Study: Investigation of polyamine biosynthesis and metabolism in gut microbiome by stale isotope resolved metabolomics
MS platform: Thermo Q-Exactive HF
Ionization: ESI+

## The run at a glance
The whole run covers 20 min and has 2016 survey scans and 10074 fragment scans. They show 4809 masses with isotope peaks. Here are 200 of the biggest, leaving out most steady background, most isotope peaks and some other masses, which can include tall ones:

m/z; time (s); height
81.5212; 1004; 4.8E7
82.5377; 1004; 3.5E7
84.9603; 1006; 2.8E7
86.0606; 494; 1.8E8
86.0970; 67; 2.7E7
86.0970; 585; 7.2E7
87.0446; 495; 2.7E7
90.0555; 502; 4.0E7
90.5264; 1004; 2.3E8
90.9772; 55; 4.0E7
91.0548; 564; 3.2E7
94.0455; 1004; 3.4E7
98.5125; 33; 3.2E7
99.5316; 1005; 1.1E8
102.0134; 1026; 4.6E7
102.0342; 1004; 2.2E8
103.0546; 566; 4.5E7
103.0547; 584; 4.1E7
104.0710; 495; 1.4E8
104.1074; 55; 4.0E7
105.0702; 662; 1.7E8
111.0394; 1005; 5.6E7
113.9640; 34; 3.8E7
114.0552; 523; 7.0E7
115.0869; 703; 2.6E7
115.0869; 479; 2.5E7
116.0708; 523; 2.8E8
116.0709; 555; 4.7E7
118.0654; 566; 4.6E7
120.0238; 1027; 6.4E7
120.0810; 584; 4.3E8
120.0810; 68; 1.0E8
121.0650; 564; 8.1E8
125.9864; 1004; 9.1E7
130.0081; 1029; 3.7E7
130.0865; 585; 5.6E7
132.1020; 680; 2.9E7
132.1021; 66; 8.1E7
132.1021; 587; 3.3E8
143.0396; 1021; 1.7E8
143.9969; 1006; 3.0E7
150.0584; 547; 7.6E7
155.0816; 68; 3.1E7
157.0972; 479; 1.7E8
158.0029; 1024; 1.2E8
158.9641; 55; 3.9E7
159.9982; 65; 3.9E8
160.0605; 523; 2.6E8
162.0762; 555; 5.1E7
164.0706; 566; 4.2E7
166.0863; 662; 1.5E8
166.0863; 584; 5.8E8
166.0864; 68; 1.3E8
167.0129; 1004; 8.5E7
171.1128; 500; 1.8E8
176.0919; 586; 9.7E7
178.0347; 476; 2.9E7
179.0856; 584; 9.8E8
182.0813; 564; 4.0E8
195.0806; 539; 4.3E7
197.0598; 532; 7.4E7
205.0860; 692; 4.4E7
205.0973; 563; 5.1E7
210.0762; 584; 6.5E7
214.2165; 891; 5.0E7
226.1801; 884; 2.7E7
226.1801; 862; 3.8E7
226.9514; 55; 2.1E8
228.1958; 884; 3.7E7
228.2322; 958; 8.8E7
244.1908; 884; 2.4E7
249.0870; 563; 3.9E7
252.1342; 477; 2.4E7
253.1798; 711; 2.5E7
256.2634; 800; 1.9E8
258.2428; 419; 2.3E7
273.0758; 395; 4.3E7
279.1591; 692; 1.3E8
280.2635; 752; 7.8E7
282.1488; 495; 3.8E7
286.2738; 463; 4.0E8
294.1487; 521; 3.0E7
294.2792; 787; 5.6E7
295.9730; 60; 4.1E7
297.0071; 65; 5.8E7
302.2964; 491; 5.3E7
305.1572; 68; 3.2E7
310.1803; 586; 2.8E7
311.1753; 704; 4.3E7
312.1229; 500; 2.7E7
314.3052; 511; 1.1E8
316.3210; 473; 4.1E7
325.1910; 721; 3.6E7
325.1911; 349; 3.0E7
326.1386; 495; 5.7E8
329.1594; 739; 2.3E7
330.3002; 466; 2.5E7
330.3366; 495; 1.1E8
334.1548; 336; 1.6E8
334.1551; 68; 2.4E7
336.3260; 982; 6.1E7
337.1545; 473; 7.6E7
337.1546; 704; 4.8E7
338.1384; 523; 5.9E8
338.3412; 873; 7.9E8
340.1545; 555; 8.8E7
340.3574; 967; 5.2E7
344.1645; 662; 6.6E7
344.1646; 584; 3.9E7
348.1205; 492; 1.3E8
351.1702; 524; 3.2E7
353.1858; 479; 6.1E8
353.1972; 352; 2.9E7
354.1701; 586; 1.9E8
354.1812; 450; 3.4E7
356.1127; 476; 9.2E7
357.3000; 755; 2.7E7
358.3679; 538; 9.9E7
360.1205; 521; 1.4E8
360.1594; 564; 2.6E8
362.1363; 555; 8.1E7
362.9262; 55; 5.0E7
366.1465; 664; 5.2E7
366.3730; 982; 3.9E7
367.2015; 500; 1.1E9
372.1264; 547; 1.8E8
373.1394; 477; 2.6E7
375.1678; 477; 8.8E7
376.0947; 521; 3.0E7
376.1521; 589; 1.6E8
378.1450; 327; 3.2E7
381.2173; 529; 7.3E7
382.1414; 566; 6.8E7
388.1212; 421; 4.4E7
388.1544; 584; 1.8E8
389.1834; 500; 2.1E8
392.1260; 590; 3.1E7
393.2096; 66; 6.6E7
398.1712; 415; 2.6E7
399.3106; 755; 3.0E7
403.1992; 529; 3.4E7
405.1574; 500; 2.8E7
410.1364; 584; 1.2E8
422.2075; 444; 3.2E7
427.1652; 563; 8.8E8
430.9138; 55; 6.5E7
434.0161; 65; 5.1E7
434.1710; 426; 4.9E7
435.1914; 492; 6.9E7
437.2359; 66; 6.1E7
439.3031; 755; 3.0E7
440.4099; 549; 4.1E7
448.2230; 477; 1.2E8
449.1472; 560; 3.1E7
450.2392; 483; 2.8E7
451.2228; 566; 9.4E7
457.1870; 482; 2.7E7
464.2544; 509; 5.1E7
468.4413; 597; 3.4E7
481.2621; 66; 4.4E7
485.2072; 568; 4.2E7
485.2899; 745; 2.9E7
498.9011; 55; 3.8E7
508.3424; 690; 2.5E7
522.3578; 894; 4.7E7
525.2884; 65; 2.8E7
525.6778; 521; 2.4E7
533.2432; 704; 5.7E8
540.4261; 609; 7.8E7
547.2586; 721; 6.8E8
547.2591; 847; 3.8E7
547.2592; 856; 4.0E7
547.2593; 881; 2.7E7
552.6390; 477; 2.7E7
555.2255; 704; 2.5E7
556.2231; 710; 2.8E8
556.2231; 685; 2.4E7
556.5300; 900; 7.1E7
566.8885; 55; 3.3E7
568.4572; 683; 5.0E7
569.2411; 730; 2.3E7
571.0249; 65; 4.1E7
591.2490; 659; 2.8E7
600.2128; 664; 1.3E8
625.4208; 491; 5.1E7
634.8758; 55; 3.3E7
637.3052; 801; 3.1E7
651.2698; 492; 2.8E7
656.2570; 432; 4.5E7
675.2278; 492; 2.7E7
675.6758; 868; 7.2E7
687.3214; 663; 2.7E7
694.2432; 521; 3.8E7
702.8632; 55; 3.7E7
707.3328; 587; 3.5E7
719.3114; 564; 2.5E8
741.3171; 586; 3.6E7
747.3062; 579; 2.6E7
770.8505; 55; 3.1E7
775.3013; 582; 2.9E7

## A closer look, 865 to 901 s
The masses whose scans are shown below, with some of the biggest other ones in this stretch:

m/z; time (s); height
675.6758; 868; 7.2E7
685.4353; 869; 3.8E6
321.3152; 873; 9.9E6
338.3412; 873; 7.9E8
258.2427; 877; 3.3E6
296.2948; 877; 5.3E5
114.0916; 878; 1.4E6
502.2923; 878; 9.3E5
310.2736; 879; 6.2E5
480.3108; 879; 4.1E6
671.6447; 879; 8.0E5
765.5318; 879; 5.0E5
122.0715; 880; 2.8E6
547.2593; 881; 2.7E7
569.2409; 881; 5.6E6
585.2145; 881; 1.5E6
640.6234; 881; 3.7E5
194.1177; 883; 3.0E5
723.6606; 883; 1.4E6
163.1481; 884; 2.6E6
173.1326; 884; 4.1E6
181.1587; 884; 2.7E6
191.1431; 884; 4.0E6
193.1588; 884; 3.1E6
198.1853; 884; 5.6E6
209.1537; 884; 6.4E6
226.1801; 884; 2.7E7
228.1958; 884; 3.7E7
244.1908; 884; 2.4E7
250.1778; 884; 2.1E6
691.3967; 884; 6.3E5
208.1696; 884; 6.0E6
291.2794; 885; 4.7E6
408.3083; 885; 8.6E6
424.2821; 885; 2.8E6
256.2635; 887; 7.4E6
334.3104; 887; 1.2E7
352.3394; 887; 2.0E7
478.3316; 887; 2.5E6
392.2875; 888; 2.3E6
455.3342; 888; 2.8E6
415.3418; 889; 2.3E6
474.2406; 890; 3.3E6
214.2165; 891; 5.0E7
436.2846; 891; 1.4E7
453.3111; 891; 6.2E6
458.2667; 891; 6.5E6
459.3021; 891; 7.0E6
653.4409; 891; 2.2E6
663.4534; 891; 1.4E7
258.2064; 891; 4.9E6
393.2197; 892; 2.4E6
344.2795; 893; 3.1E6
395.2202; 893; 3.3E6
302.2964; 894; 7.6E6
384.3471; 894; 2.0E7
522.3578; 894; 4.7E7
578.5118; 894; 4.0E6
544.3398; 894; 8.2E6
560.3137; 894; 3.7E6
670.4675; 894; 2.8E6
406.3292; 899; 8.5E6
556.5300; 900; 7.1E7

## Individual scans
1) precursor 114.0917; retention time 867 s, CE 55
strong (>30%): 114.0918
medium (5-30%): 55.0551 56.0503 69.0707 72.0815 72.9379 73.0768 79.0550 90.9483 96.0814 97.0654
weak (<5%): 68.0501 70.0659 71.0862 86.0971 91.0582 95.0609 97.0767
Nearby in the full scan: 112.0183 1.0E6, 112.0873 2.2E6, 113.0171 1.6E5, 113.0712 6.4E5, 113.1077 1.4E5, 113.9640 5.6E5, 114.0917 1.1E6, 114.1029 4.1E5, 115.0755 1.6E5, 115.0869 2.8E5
Ion C6H12NO+, likely [M+H]+ of C6H11NO; structure open. Confidence 0.72.
Peak assignments: 114.0918 = precursor; 97.0654 = C6H9O+ (NH3 lost); 96.0814 = C6H10N+ (H2O lost); 86.0971 = C5H12N+ (CO lost); 79.0550 = C6H7+ (H2O + NH3 lost); 72.0815 = C4H10N+ (C2H2O lost); 71.0862 = C5H11+ (HNCO lost); 70.0659 = C4H8N+ (C2H4O lost); 69.0707 = C5H9+ (CH3NO lost); 68.0501 = C4H6N+ (C2H6O lost); 56.0503 = C3H6N+ (C3H6O lost); 55.0551 = C4H7+ (C2H5NO lost)
Structure candidates for C6H11NO [M+H]+, most likely first: Caprolactam, OC1=NCCCCC1 (0.18); 3-iminohexan-2-one, CCCC(=N)C(C)=O (0.06); none of these (0.76)

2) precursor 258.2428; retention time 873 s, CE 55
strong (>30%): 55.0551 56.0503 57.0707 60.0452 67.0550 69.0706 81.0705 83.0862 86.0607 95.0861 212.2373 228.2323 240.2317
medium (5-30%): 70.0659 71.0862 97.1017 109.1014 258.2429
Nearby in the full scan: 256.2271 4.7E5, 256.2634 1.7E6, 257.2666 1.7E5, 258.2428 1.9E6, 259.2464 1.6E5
Composition C15H32NO2+; not identified further. Confidence 1.00.
Peak assignments: 258.2429 = precursor; 212.2373 = C14H30N+ (CH2O2 lost); 109.1014 = C8H13+; 97.1017 = C7H13+; 95.0861 = C7H11+; 86.0607 = C4H8NO+; 83.0862 = C6H11+; 81.0705 = C6H9+; 71.0862 = C5H11+; 70.0659 = C4H8N+; 69.0706 = C5H9+; 67.0550 = C5H7+; 60.0452 = C2H6NO+; 57.0707 = C4H9+; 56.0503 = C3H6N+; 55.0551 = C4H7+

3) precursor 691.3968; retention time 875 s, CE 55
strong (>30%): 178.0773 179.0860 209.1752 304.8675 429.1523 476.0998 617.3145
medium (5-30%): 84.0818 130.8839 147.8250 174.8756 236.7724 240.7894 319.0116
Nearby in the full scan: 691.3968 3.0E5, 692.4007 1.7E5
Tentative composition C41H51N6O4+.

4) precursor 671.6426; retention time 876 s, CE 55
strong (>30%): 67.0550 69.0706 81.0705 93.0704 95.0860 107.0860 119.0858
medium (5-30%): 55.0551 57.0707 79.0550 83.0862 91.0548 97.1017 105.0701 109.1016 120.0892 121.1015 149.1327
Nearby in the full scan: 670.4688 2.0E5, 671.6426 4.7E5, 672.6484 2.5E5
Small ions: 149.1327 C11H17+, 121.1015 C9H13+, 119.0858 C9H11+, 109.1016 C8H13+, 107.0860 C8H11+, 105.0701 C8H9+, 97.1017 C7H13+, 95.0860 C7H11+, 93.0704 C7H9+, 91.0548 C7H7+, 83.0862 C6H11+, 81.0705 C6H9+, 79.0550 C6H7+, 69.0706 C5H9+, 67.0550 C5H7+.

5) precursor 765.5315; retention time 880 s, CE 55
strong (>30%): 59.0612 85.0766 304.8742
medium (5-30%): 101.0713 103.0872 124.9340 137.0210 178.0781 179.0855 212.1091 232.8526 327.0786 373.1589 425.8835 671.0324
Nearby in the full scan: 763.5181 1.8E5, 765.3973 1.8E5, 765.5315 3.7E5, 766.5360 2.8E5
Small ions: 103.0872 C4H11N2O+, 101.0713 C4H9N2O+, 85.0766 C4H9N2+, 59.0612 C2H7N2+.

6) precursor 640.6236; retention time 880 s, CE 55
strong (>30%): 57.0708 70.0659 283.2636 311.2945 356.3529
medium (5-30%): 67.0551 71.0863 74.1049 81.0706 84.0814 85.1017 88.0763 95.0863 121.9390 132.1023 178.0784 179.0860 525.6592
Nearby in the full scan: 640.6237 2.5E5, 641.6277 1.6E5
Tentative composition C40H82NO4+. Confidence 0.79.
Peak assignments: 356.3529 = C22H46NO2+; 283.2636 = C18H35O2+; 132.1023 = C6H14NO2+; 95.0863 = C7H11+; 88.0763 = C4H10NO+; 85.1017 = C6H13+; 84.0814 = C5H10N+; 81.0706 = C6H9+; 71.0863 = C5H11+; 70.0659 = C4H8N+; 67.0551 = C5H7+; 57.0708 = C4H9+

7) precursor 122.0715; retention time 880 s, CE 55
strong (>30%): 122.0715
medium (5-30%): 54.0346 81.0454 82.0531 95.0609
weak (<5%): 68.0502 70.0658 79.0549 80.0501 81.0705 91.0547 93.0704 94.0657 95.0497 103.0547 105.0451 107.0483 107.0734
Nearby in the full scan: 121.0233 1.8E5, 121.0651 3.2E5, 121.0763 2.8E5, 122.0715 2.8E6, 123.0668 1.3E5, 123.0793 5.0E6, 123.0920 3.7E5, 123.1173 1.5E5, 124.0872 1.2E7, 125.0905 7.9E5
Composition C6H8N3+; not identified further. Confidence 1.00. Class: Azoles.
Peak assignments: 122.0715 = precursor; 105.0451 = C6H5N2+ (NH3 lost); 95.0609 = C5H7N2+ (HCN lost); 81.0454 = C4H5N2+ (C2H3N lost); 80.0501 = C5H6N+ (CH2N2 lost); 68.0502 = C4H6N+ (C2H2N2 lost); 54.0346 = C3H4N+ (C3H4N2 lost)

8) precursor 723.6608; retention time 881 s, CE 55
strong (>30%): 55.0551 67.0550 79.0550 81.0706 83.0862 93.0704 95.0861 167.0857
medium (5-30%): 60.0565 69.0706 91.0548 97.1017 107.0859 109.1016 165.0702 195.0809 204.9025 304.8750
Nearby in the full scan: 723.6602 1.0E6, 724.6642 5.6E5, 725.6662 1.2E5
Tentative formulas, best first: C44H87N2O5+ 0.64. Assuming C44H87N2O5+: assigned ions: 195.0809 C14H11O+, 167.0857 C13H11+, 165.0702 C13H9+, 109.1016 C8H13+, 107.0859 C8H11+, 97.1017 C7H13+, 95.0861 C7H11+, 93.0704 C7H9+, 91.0548 C7H7+, 83.0862 C6H11+, 81.0706 C6H9+, 79.0550 C6H7+, 69.0706 C5H9+, 67.0550 C5H7+, 55.0551 C4H7+.

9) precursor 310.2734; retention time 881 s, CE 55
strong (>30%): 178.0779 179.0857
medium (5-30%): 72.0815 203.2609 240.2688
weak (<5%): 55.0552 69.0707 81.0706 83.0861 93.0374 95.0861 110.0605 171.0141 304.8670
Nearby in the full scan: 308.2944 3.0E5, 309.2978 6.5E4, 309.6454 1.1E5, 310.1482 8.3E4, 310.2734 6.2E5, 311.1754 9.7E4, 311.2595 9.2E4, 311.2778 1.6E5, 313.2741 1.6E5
Tentative composition C19H36NO2+. This scan alone may not settle the call. Some main peaks are unassigned, so the spectrum may be mixed.

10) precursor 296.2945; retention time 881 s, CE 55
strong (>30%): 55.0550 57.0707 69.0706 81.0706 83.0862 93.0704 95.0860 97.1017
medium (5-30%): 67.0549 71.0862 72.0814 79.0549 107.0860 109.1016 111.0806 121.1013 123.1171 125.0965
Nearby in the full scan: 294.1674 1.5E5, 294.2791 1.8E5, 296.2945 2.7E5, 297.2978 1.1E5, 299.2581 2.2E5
Composition C19H38NO+; not identified further. Confidence 1.00.
Peak assignments: 125.0965 = C8H13O+; 123.1171 = C9H15+; 121.1013 = C9H13+; 111.0806 = C7H11O+; 109.1016 = C8H13+; 107.0860 = C8H11+; 97.1017 = C7H13+; 95.0860 = C7H11+; 93.0704 = C7H9+; 83.0862 = C6H11+; 81.0706 = C6H9+; 79.0549 = C6H7+; 72.0814 = C4H10N+; 71.0862 = C5H11+; 69.0706 = C5H9+; 67.0549 = C5H7+; 57.0707 = C4H9+; 55.0550 = C4H7+

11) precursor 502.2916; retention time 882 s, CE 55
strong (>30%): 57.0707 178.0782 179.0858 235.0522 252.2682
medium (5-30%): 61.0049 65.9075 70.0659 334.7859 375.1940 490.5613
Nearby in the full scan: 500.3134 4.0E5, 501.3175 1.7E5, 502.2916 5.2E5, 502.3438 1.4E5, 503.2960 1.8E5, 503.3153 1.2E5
Ion C30H41NNaO4+, likely [M+Na]+ of C30H41NO4; structure open. Another ion of the same compound would help confirm this. Confidence 0.74.
Peak assignments: 375.1940 = C23H28NaO3+; 179.0858 = C14H11+; 178.0782 = C14H10+•; 70.0659 = C4H8N+; 57.0707 = C4H9+

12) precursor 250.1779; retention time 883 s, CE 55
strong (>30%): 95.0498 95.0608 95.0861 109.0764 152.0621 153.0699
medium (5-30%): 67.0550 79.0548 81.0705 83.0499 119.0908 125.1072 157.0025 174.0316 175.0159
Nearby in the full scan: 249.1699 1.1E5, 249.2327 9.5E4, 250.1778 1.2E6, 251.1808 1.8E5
Composition C13H25NNaO2+; not identified further. Another ion of the same compound would help confirm this.

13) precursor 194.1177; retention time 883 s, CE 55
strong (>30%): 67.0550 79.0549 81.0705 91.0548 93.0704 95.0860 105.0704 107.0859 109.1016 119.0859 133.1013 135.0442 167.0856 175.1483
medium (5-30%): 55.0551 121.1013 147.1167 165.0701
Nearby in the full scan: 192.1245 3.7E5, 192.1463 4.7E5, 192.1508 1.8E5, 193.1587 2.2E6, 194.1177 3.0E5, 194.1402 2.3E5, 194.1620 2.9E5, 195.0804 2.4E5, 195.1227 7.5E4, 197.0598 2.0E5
Composition C11H16NO2+; not identified further. Confidence 0.98.
Peak assignments: 135.0442 = C8H7O2+ (C3H9N lost); 133.1013 = C10H13+ (CH3NO2 lost); 121.1013 = C9H13+ (C2H3NO2 lost); 119.0859 = C9H11+ (C2H5NO2 lost); 109.1016 = C8H13+ (C3H3NO2 lost); 107.0859 = C8H11+ (C3H5NO2 lost); 105.0704 = C8H9+ (C3H7NO2 lost); 95.0860 = C7H11+ (C4H5NO2 lost); 93.0704 = C7H9+; 91.0548 = C7H7+; 81.0705 = C6H9+; 79.0549 = C6H7+; 67.0550 = C5H7+; 55.0551 = C4H7+

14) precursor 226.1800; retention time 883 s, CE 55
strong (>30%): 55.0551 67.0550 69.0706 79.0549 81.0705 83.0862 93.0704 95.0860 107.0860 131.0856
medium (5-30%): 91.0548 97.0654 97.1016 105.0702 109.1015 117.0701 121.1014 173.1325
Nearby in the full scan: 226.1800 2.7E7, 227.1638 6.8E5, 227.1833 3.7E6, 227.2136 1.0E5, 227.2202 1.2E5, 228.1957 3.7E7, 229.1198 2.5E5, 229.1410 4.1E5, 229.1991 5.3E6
Composition C13H24NO2+; not identified further. Confidence 1.00.
Peak assignments: 173.1325 = C13H17+ (2 H2O + NH3 lost); 131.0856 = C10H11+; 121.1014 = C9H13+; 117.0701 = C9H9+; 109.1015 = C8H13+; 107.0860 = C8H11+; 105.0702 = C8H9+; 97.1016 = C7H13+; 97.0654 = C6H9O+; 95.0860 = C7H11+; 93.0704 = C7H9+; 91.0548 = C7H7+; 83.0862 = C6H11+; 81.0705 = C6H9+; 79.0549 = C6H7+; 69.0706 = C5H9+; 67.0550 = C5H7+; 55.0551 = C4H7+

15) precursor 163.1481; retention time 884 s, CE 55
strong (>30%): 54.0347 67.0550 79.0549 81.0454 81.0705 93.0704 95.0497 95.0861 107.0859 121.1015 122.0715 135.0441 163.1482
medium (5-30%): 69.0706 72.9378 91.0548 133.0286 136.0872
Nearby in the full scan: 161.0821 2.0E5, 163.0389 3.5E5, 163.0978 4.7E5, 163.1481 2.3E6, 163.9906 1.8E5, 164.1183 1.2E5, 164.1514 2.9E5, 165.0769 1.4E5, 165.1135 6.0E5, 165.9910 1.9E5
Composition C12H19+; not identified further. Confidence 1.00.
Peak assignments: 163.1482 = precursor; 121.1015 = C9H13+ (C3H6 lost); 107.0859 = C8H11+ (C4H8 lost); 95.0861 = C7H11+ (C5H8 lost); 93.0704 = C7H9+ (C5H10 lost); 91.0548 = C7H7+ (C5H12 lost); 81.0705 = C6H9+ (C6H10 lost); 79.0549 = C6H7+ (C6H12 lost); 69.0706 = C5H9+ (C7H10 lost); 67.0550 = C5H7+ (C7H12 lost)

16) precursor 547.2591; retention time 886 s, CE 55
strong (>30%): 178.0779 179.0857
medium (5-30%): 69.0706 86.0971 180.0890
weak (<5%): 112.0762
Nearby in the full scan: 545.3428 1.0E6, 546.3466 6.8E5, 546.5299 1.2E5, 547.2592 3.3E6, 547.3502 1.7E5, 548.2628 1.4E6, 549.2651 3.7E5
Tentative composition C35H35N2O4+. Confidence 0.87.
Peak assignments: 179.0857 = C14H11+; 178.0779 = C14H10+•; 86.0971 = C5H12N+; 69.0706 = C5H9+

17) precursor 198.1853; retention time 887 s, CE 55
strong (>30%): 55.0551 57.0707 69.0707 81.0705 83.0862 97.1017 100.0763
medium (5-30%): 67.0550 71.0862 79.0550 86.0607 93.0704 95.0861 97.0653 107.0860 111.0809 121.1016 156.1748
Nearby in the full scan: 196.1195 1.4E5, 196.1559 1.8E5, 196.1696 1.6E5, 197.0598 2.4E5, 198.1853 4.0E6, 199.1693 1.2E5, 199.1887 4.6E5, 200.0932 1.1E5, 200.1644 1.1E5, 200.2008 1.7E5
Likely Azacyclotridecan-2-one, O=C1CCCCCCCCCCCN1 (C12H23NO, [M+H]+). Confidence 0.76.
Peak assignments: 156.1748 = C10H22N+ (C2H2O lost); 121.1016 = C9H13+; 111.0809 = C7H11O+ (C5H13N lost); 107.0860 = C8H11+; 100.0763 = C5H10NO+ (C7H14 lost); 97.1017 = C7H13+; 97.0653 = C6H9O+; 95.0861 = C7H11+; 93.0704 = C7H9+; 86.0607 = C4H8NO+; 83.0862 = C6H11+; 81.0705 = C6H9+; 79.0550 = C6H7+; 71.0862 = C5H11+; 69.0707 = C5H9+; 67.0550 = C5H7+; 57.0707 = C4H9+; 55.0551 = C4H7+
Structure candidates for C12H23NO [M+H]+, most likely first: Azacyclotridecan-2-one, O=C1CCCCCCCCCCCN1 (0.76); none of these (0.24)

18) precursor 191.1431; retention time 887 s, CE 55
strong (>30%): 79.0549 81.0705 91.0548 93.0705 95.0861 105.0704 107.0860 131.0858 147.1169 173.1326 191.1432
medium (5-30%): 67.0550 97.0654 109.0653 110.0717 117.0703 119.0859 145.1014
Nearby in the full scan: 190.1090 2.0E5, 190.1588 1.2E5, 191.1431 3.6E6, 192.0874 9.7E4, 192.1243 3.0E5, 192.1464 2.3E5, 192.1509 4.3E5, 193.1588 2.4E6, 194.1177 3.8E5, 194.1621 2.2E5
Elutes with scan 14, and the two masses fit one molecule, C13H20O2, as [M+NH4]+ there and [M+H-H2O]+ here. So this ion is probably C13H19O+.
Peak assignments: 191.1432 = precursor; 173.1326 = C13H17+ (H2O lost); 147.1169 = C11H15+ (C2H4O lost); 145.1014 = C11H13+ (C2H6O lost); 131.0858 = C10H11+ (C3H8O lost); 119.0859 = C9H11+ (C4H8O lost); 117.0703 = C9H9+ (C4H10O lost); 109.0653 = C7H9O+ (C6H10 lost); 107.0860 = C8H11+ (C5H8O lost); 105.0704 = C8H9+ (C5H10O lost); 97.0654 = C6H9O+ (C7H10 lost); 95.0861 = C7H11+ (C6H8O lost); 93.0705 = C7H9+ (C6H10O lost); 91.0548 = C7H7+; 81.0705 = C6H9+; 79.0549 = C6H7+; 67.0550 = C5H7+

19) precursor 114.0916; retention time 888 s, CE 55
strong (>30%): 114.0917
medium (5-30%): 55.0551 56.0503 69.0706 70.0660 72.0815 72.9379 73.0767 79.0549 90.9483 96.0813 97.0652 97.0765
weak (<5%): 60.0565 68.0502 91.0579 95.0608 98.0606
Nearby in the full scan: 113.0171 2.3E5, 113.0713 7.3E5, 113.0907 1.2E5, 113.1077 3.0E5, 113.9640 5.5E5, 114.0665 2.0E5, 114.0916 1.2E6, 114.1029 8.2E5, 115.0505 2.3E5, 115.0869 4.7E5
Ion C6H12NO+, likely [M+H]+ of C6H11NO; structure open. Confidence 0.72. The spectrum may be mixed.
Peak assignments: 114.0917 = precursor; 98.0606 = C5H8NO+ (CH4 lost); 97.0652 = C6H9O+ (NH3 lost); 96.0813 = C6H10N+ (H2O lost); 79.0549 = C6H7+ (H2O + NH3 lost); 72.0815 = C4H10N+ (C2H2O lost); 70.0660 = C4H8N+ (C2H4O lost); 69.0706 = C5H9+ (CH3NO lost); 68.0502 = C4H6N+ (C2H6O lost); 56.0503 = C3H6N+ (C3H6O lost); 55.0551 = C4H7+ (C2H5NO lost)
Structure candidates for C6H11NO [M+H]+, most likely first: Caprolactam, OC1=NCCCCC1 (0.18); 3-iminohexan-2-one, CCCC(=N)C(C)=O (0.06); none of these (0.76)

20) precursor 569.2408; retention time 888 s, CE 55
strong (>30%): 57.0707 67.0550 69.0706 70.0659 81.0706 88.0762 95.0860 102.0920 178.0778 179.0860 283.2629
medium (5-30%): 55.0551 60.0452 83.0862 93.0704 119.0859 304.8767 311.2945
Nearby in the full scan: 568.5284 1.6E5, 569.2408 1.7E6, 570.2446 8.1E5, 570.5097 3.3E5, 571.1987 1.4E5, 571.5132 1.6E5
Ion C35H34N2NaO4+, likely [M+Na]+ of C35H34N2O4; structure open. Another ion of the same compound would help confirm this. Confidence 0.81.
Peak assignments: 179.0860 = C14H11+; 178.0778 = C14H10+•; 119.0859 = C9H11+; 102.0920 = C5H12NO+; 95.0860 = C7H11+; 93.0704 = C7H9+; 88.0762 = C4H10NO+; 83.0862 = C6H11+; 81.0706 = C6H9+; 70.0659 = C4H8N+; 69.0706 = C5H9+; 67.0550 = C5H7+; 60.0452 = C2H6NO+; 57.0707 = C4H9+; 55.0551 = C4H7+

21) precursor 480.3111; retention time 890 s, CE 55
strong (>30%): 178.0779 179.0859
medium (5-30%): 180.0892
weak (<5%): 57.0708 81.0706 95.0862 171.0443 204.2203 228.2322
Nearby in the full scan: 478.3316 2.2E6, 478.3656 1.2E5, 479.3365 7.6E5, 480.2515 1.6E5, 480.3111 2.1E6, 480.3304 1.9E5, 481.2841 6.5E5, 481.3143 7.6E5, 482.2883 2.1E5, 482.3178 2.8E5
Appears at about the same time as scan 11, and together they fit one molecule, C30H41NO4, as [M+Na]+ there and [M+H]+ here. So this ion is probably C30H42NO4+.
Peak assignments: 179.0859 = C14H11+; 178.0779 = C14H10+•

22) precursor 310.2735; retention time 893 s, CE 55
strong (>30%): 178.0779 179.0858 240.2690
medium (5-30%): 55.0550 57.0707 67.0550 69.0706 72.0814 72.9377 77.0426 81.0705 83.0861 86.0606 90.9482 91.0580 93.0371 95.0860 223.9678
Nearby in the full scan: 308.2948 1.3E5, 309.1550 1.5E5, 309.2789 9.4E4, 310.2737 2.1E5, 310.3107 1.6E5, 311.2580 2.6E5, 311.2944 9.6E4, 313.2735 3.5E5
Tentative composition C19H36NO2+. This scan alone may not settle the call. Confidence 0.72.
Peak assignments: 240.2690 = C16H34N+ (C3H2O2 lost); 95.0860 = C7H11+; 86.0606 = C4H8NO+; 83.0861 = C6H11+; 81.0705 = C6H9+; 72.0814 = C4H10N+; 69.0706 = C5H9+; 67.0550 = C5H7+; 57.0707 = C4H9+; 55.0550 = C4H7+

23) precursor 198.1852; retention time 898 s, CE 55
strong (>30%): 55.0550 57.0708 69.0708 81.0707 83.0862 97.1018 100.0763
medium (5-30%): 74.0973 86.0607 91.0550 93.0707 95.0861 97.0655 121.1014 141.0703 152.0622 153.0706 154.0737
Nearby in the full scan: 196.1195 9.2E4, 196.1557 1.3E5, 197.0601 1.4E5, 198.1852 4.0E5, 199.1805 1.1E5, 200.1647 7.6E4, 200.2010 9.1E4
Likely Azacyclotridecan-2-one, O=C1CCCCCCCCCCCN1 (C12H23NO, [M+H]+). Confidence 0.73.
Peak assignments: 121.1014 = C9H13+; 100.0763 = C5H10NO+ (C7H14 lost); 97.1018 = C7H13+; 97.0655 = C6H9O+; 95.0861 = C7H11+; 93.0707 = C7H9+; 91.0550 = C7H7+; 86.0607 = C4H8NO+; 83.0862 = C6H11+; 81.0707 = C6H9+; 74.0973 = C4H12N+; 69.0708 = C5H9+; 57.0708 = C4H9+; 55.0550 = C4H7+
Structure candidates for C12H23NO [M+H]+, most likely first: Azacyclotridecan-2-one, O=C1CCCCCCCCCCCN1 (0.73); none of these (0.27)

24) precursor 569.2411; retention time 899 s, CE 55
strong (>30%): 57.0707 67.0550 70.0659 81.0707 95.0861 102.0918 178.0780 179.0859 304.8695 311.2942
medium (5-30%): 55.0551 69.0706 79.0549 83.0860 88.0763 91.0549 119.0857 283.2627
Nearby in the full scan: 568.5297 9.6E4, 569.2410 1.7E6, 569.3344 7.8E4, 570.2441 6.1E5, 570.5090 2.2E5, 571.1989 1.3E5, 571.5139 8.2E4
Ion C35H34N2NaO4+, likely [M+Na]+ of C35H34N2O4; structure open. Another ion of the same compound would help confirm this. Confidence 0.81.
Peak assignments: 179.0859 = C14H11+; 178.0780 = C14H10+•; 119.0857 = C9H11+; 102.0918 = C5H12NO+; 95.0861 = C7H11+; 91.0549 = C7H7+; 88.0763 = C4H10NO+; 83.0860 = C6H11+; 81.0707 = C6H9+; 79.0549 = C6H7+; 70.0659 = C4H8N+; 69.0706 = C5H9+; 67.0550 = C5H7+; 57.0707 = C4H9+; 55.0551 = C4H7+

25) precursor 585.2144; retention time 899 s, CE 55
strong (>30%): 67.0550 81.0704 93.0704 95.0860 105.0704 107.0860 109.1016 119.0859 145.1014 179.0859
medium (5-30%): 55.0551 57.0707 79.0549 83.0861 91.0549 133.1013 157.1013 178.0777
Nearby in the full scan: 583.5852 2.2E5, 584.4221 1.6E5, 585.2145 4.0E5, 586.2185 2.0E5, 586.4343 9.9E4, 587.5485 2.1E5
Tentative composition C35H34KN2O4+. Another ion of the same compound would help confirm this. Confidence 0.67.
Peak assignments: 179.0859 = C14H11+; 178.0777 = C14H10+•; 157.1013 = C12H13+; 145.1014 = C11H13+; 133.1013 = C10H13+; 119.0859 = C9H11+; 109.1016 = C8H13+; 107.0860 = C8H11+; 105.0704 = C8H9+; 95.0860 = C7H11+; 93.0704 = C7H9+; 91.0549 = C7H7+; 83.0861 = C6H11+; 81.0704 = C6H9+; 79.0549 = C6H7+; 67.0550 = C5H7+; 57.0707 = C4H9+; 55.0551 = C4H7+

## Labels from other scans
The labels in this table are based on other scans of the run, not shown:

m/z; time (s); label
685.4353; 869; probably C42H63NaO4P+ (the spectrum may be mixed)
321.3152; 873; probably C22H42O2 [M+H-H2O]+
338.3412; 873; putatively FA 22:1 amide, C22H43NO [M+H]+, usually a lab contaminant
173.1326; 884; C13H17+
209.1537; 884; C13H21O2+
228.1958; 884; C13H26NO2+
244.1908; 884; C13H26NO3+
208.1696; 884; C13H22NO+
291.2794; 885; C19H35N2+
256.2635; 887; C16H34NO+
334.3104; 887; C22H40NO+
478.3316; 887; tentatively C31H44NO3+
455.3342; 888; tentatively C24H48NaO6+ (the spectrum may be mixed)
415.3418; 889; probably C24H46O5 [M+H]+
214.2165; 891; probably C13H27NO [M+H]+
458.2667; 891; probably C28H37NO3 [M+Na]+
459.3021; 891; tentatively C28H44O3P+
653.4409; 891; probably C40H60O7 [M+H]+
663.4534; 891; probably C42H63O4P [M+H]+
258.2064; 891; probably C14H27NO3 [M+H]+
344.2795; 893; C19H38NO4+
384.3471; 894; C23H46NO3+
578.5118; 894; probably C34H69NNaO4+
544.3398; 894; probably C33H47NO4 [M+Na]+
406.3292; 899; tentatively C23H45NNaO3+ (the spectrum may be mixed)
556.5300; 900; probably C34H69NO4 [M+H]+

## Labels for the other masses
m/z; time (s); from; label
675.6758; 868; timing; probably [2M+H]+ of the molecule that gives 338.3412 (putatively FA 22:1 amide), usually a lab contaminant
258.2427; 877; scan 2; C15H32NO2+
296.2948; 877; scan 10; C19H38NO+
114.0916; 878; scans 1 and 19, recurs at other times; probably C6H11NO [M+H]+ (perhaps background, or a peak's tail)
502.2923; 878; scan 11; probably C30H41NO4 [M+Na]+
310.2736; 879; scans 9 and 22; tentatively C19H36NO2+ (the spectrum may be mixed)
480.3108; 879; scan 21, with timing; probably [M+H]+ of the molecule that gives 502.2923 (C30H41NO4)
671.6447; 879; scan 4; unlabelled
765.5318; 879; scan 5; unlabelled
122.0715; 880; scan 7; C6H8N3+
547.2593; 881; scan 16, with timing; probably [M+H]+ of the molecule that gives 569.2409 (C35H34N2O4)
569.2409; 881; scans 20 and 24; probably C35H34N2O4 [M+Na]+
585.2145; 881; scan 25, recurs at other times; tentatively C35H34KN2O4+ (perhaps background, or a peak's tail)
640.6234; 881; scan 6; tentatively C40H82NO4+
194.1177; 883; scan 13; C11H16NO2+
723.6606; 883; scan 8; unlabelled
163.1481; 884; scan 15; C12H19+
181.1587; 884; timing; probably [M+H-NH3]+ of the molecule that gives 198.1853 (likely Azacyclotridecan-2-one), usually a lab contaminant
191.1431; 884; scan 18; C13H19O+
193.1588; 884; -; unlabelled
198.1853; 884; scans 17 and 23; likely Azacyclotridecan-2-one, C12H23NO [M+H]+, usually a lab contaminant
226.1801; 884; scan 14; C13H24NO2+
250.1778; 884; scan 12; probably C13H25NNaO2+
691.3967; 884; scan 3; tentatively C41H51N6O4+
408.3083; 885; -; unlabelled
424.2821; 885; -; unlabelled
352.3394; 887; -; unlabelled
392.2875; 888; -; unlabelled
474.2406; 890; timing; probably [M+K]+ of the molecule that gives 458.2667 (C28H37NO3)
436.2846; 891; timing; probably [M+H]+ of the molecule that gives 458.2667 (C28H37NO3)
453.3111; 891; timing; probably [M+NH4]+ of the molecule that gives 458.2667 (C28H37NO3)
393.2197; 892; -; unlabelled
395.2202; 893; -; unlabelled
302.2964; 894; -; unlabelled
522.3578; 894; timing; probably [M+H]+ of the molecule that gives 544.3398 (C33H47NO4)
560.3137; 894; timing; probably [M+K]+ of the molecule that gives 544.3398 (C33H47NO4)
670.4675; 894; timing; probably [M+NH4]+ of the molecule that gives 653.4409 (C40H60O7)

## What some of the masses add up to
- At 873 s, 2 masses probably come from one molecule, putatively FA 22:1 amide (C22H43NO), usually a lab contaminant: 338.3412 [M+H]+ and 675.6758 [2M+H]+.
- At 878 s, 2 masses probably come from one molecule, C30H41NO4: 502.2923 [M+Na]+ and 480.3108 [M+H]+.
- At 881 s, 2 masses probably come from one molecule, C35H34N2O4: 569.2409 [M+Na]+ and 547.2593 [M+H]+.
- At 884 s, 2 masses probably come from one molecule, likely Azacyclotridecan-2-one (C12H23NO), usually a lab contaminant: 198.1853 [M+H]+ and 181.1587 [M+H-NH3]+.
- At 891 s, 4 masses probably come from one molecule, C28H37NO3: 458.2667 [M+Na]+, 436.2846 [M+H]+, 453.3111 [M+NH4]+ and 474.2406 [M+K]+.
- At 891 s, 2 masses probably come from one molecule, C40H60O7: 653.4409 [M+H]+ and 670.4675 [M+NH4]+.
- At 894 s, 3 masses probably come from one molecule, C33H47NO4: 544.3398 [M+Na]+, 522.3578 [M+H]+ and 560.3137 [M+K]+.